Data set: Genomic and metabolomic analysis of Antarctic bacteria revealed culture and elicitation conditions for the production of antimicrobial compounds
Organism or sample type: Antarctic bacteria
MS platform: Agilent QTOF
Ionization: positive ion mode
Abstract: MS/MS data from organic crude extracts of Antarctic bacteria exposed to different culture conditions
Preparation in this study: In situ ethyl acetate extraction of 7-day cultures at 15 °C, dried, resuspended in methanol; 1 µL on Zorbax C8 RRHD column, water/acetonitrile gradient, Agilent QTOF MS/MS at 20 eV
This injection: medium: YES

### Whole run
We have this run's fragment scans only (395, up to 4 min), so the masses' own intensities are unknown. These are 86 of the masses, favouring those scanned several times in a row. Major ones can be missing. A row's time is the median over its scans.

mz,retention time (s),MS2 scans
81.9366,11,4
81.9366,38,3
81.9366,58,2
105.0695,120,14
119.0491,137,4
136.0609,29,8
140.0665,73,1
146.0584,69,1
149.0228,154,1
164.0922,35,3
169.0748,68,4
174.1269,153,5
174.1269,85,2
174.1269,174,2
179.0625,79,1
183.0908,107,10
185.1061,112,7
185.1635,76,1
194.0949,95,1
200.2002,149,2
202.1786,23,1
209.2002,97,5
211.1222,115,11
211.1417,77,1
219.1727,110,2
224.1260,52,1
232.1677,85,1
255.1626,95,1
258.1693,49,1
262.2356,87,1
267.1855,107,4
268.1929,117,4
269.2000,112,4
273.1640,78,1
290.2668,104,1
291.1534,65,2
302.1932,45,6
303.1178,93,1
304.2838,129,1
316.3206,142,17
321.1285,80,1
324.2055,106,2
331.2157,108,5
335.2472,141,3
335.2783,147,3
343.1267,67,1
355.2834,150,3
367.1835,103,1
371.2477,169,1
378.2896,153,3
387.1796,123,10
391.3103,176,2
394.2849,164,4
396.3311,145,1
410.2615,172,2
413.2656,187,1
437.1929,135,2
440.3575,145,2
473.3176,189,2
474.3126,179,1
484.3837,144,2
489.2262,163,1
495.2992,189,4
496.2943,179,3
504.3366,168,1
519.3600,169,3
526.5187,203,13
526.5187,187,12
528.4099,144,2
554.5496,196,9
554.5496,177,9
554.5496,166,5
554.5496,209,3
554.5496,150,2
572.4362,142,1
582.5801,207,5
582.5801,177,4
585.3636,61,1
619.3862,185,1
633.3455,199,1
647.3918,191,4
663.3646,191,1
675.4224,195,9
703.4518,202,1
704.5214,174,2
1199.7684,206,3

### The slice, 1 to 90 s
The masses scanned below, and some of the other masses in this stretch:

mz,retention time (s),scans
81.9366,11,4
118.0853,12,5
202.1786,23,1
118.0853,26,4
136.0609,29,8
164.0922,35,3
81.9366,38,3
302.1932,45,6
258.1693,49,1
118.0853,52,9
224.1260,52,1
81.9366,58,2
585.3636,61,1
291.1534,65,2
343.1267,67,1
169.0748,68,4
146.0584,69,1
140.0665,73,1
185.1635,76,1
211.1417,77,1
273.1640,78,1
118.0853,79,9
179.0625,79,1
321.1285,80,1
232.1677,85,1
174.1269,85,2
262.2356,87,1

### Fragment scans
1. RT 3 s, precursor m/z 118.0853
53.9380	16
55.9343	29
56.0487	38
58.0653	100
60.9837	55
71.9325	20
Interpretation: Precursor loses C2H4O2 to 58.0653. Peaks explained: 58.0653 C3H8N+, 56.0487 C3H6N+. Best ion formula, uncertain: C5H12NO2+. Likely class: Carboxylic acids and derivatives.

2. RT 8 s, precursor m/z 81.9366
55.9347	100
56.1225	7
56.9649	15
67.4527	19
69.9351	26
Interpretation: Likely inorganic or metal-containing ion.

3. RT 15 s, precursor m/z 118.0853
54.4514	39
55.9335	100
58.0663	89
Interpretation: The ion is C5H12NO2+. This scan alone may not settle the call. Much of the strong signal is not assigned to this ion.

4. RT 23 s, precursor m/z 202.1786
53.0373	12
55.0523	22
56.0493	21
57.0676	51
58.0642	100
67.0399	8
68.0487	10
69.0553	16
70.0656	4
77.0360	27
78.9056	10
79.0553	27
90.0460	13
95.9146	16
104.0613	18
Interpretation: Fragment formulas: 79.0553 C6H7+, 58.0642 C3H8N+, 56.0493 C3H6N+, 53.0373 C4H5+. Best ion formula, uncertain: C11H24NO2+.

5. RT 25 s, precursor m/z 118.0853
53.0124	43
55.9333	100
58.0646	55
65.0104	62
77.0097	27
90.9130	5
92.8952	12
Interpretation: Precursor loses C2H4O2 to 58.0646. The ion is C5H12NO2+. This scan alone may not settle the call. Much of the strong signal is not assigned to this ion.

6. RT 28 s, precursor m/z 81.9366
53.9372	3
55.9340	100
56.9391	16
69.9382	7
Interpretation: Likely inorganic or metal-containing ion.

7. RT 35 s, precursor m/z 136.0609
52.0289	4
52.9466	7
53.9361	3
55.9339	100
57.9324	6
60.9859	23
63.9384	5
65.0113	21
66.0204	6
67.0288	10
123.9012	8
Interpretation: Best ion formula, uncertain: C5H6N5+. Much of the strong signal is not assigned to this ion.

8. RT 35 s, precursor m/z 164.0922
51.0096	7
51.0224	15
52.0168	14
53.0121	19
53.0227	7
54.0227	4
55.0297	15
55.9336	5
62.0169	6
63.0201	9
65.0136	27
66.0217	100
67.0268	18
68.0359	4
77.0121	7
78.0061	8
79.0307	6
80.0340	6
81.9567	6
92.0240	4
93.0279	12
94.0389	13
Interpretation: Peaks explained: 65.0136 C3HN2+, 53.0121 C2HN2+. [M+H]+ of C7H9N5, probably 6-dimethylaminopurine, CN(C)c1ncnc2nc[nH]c12.
Candidates for C7H9N5 [M+H]+, with the chance of each:
6-dimethylaminopurine, CN(C)c1ncnc2nc[nH]c12: 0.86
other: 0.14

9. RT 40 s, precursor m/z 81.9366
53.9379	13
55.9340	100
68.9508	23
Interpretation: Likely inorganic or metal-containing ion. This scan alone may not settle the call.

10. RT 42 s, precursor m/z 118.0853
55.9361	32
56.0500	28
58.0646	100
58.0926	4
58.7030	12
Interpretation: Precursor loses C2H4O2 to 58.0646. Fragment formulas: 58.0646 C3H8N+, 56.0500 C3H6N+. The ion is C5H12NO2+.

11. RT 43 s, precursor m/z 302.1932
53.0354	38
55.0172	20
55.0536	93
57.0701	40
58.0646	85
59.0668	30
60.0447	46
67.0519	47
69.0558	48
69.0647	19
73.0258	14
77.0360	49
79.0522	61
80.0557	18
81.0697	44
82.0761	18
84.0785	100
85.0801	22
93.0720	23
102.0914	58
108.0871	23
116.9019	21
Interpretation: Best ion formula, uncertain: C15H28NO5+. This scan alone may not settle the call.

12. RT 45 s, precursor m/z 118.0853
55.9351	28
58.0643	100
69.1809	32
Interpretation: Precursor loses C2H4O2 to 58.0643. The ion is C5H12NO2+. Likely class: Carboxylic acids and derivatives.

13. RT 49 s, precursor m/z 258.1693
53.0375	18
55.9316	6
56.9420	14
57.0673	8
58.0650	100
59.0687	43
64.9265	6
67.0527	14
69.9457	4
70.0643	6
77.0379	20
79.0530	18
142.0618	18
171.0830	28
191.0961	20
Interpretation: Best ion formula, uncertain: C13H24NO4+. This scan alone may not settle the call.

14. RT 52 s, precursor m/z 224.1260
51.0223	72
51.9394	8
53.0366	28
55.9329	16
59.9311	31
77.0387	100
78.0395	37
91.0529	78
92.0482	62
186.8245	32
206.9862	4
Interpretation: The ion is C12H18NO3+. This scan alone may not settle the call.

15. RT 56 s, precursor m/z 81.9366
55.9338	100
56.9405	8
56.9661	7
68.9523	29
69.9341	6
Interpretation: Likely inorganic or metal-containing ion.

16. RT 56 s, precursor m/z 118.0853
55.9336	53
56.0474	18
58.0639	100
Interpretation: Precursor loses C2H4O2 to 58.0639. The ion is C5H12NO2+. This scan alone may not settle the call.

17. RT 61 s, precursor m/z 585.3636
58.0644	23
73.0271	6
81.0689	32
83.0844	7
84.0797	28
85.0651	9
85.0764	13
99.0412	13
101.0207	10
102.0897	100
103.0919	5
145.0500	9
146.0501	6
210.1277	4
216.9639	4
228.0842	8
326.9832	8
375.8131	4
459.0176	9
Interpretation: Small ions: 85.0764 C4H9N2+, 84.0797 C5H10N+, 83.0844 C6H11+, 73.0271 C3H5O2+, 58.0644 C3H8N+. Often a marker: 84.0797 (lysine or pipecolate immonium); isomers are possible.

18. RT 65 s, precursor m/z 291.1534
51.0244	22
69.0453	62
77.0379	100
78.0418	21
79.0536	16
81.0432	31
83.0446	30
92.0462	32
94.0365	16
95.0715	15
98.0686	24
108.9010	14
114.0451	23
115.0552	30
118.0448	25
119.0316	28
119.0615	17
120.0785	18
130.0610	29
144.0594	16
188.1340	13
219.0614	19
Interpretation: Small ions: 69.0453 C3H5N2+, 51.0244 C4H3+. Ranked ion formulas (unconfirmed): C12H23N2O6+, score 0.17.

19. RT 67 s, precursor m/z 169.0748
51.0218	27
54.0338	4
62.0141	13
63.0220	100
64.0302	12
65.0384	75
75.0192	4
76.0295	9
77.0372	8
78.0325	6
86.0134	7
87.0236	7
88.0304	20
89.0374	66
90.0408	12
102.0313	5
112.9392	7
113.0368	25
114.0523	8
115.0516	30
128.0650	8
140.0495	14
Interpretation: Fragments: 89.0374 C7H5+, 65.0384 C5H5+, 63.0220 C5H3+. [M+H]+ of C11H8N2; best candidate, uncertain: Norharman, c1ccc2c(c1)[nH]c1cnccc12.
Candidates for C11H8N2 [M+H]+, with the chance of each:
Norharman, c1ccc2c(c1)[nH]c1cnccc12: 0.53
C1=Cc2c[nH]c3cccc(c23)C=N1: 0.04
other: 0.43

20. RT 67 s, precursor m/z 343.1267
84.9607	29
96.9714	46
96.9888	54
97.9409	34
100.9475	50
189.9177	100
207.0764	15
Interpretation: Best ion formula, uncertain: C16H20N2NaO5+. Another ion of the same compound would help confirm this. Much of the strong signal is not assigned to this ion.

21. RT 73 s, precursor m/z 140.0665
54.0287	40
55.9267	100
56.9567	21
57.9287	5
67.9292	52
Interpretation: Best ion formula, uncertain: C5H11NNaO2+. Another ion of the same compound would help confirm this. Much of the strong signal is not assigned to this ion.

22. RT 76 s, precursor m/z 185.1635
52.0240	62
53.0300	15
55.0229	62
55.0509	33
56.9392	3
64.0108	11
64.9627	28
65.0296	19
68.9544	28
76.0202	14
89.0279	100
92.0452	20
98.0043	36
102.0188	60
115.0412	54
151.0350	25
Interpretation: Best ion formula, uncertain: C10H21N2O+. This scan alone may not settle the call. Much of the strong signal is not assigned to this ion.

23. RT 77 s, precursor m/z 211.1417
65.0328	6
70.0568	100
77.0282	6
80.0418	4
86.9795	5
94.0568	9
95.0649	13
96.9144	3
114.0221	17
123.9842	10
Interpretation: Best ion formula, uncertain: C11H19N2O2+. This scan alone may not settle the call. Much of the strong signal is not assigned to this ion.

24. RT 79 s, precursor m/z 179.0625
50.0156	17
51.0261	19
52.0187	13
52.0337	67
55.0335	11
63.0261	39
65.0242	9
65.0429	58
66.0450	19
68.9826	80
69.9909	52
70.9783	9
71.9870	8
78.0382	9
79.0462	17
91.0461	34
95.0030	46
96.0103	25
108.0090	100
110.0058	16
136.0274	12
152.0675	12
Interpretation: The ion is C9H11N2S+. This scan alone may not settle the call. Much of the strong signal is not assigned to this ion.

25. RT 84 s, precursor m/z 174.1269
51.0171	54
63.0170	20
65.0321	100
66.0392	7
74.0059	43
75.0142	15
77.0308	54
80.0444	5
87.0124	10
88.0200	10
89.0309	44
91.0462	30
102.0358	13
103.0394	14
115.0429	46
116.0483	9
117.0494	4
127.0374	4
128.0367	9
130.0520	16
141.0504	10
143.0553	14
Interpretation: Best ion formula, uncertain: C12H16N+. Much of the strong signal is not assigned to this ion.

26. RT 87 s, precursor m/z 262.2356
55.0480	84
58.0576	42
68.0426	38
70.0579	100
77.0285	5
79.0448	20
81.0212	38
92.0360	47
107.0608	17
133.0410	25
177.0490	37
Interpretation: Best ion formula, uncertain: C14H32NO3+. This scan alone may not settle the call. Much of the strong signal is not assigned to this ion.

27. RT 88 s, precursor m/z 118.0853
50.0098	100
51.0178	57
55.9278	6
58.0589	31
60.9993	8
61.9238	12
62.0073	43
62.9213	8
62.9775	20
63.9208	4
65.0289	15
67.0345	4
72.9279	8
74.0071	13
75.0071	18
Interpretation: The ion is C5H12NO2+. This scan alone may not settle the call. Much of the strong signal is not assigned to this ion.

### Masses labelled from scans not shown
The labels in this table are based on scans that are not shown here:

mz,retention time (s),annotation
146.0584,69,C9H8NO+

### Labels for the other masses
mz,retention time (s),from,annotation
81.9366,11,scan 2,probably an inorganic or metal-containing ion
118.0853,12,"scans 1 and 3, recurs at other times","tentatively C5H12NO2+ (perhaps background, or a peak's tail)"
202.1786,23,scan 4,tentatively C11H24NO2+
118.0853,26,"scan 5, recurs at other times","probably C5H12NO2+ (the spectrum may be mixed) (perhaps background, or a peak's tail)"
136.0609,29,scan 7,tentatively C5H6N5+ (the spectrum may be mixed)
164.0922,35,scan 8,"likely 6-dimethylaminopurine, C7H9N5 [M+H]+"
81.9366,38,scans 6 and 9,probably an inorganic or metal-containing ion
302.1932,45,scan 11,tentatively C15H28NO5+
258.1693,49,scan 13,tentatively C13H24NO4+
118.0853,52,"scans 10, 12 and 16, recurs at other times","C5H12NO2+ (perhaps background, or a peak's tail)"
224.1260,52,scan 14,probably C12H18NO3+
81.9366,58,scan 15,probably an inorganic or metal-containing ion
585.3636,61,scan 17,no label
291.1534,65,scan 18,no label
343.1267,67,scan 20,tentatively C16H20N2NaO5+ (the spectrum may be mixed)
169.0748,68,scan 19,"tentatively Norharman, C11H8N2 [M+H]+"
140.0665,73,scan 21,tentatively C5H11NNaO2+ (the spectrum may be mixed)
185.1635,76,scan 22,tentatively C10H21N2O+ (the spectrum may be mixed)
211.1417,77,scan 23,tentatively C11H19N2O2+ (the spectrum may be mixed)
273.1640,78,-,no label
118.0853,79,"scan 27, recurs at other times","probably C5H12NO2+ (the spectrum may be mixed) (perhaps background, or a peak's tail)"
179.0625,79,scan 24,probably C9H11N2S+ (the spectrum may be mixed)
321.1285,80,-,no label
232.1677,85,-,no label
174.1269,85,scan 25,tentatively C12H16N+ (the spectrum may be mixed)
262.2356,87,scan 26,tentatively C14H32NO3+ (the spectrum may be mixed)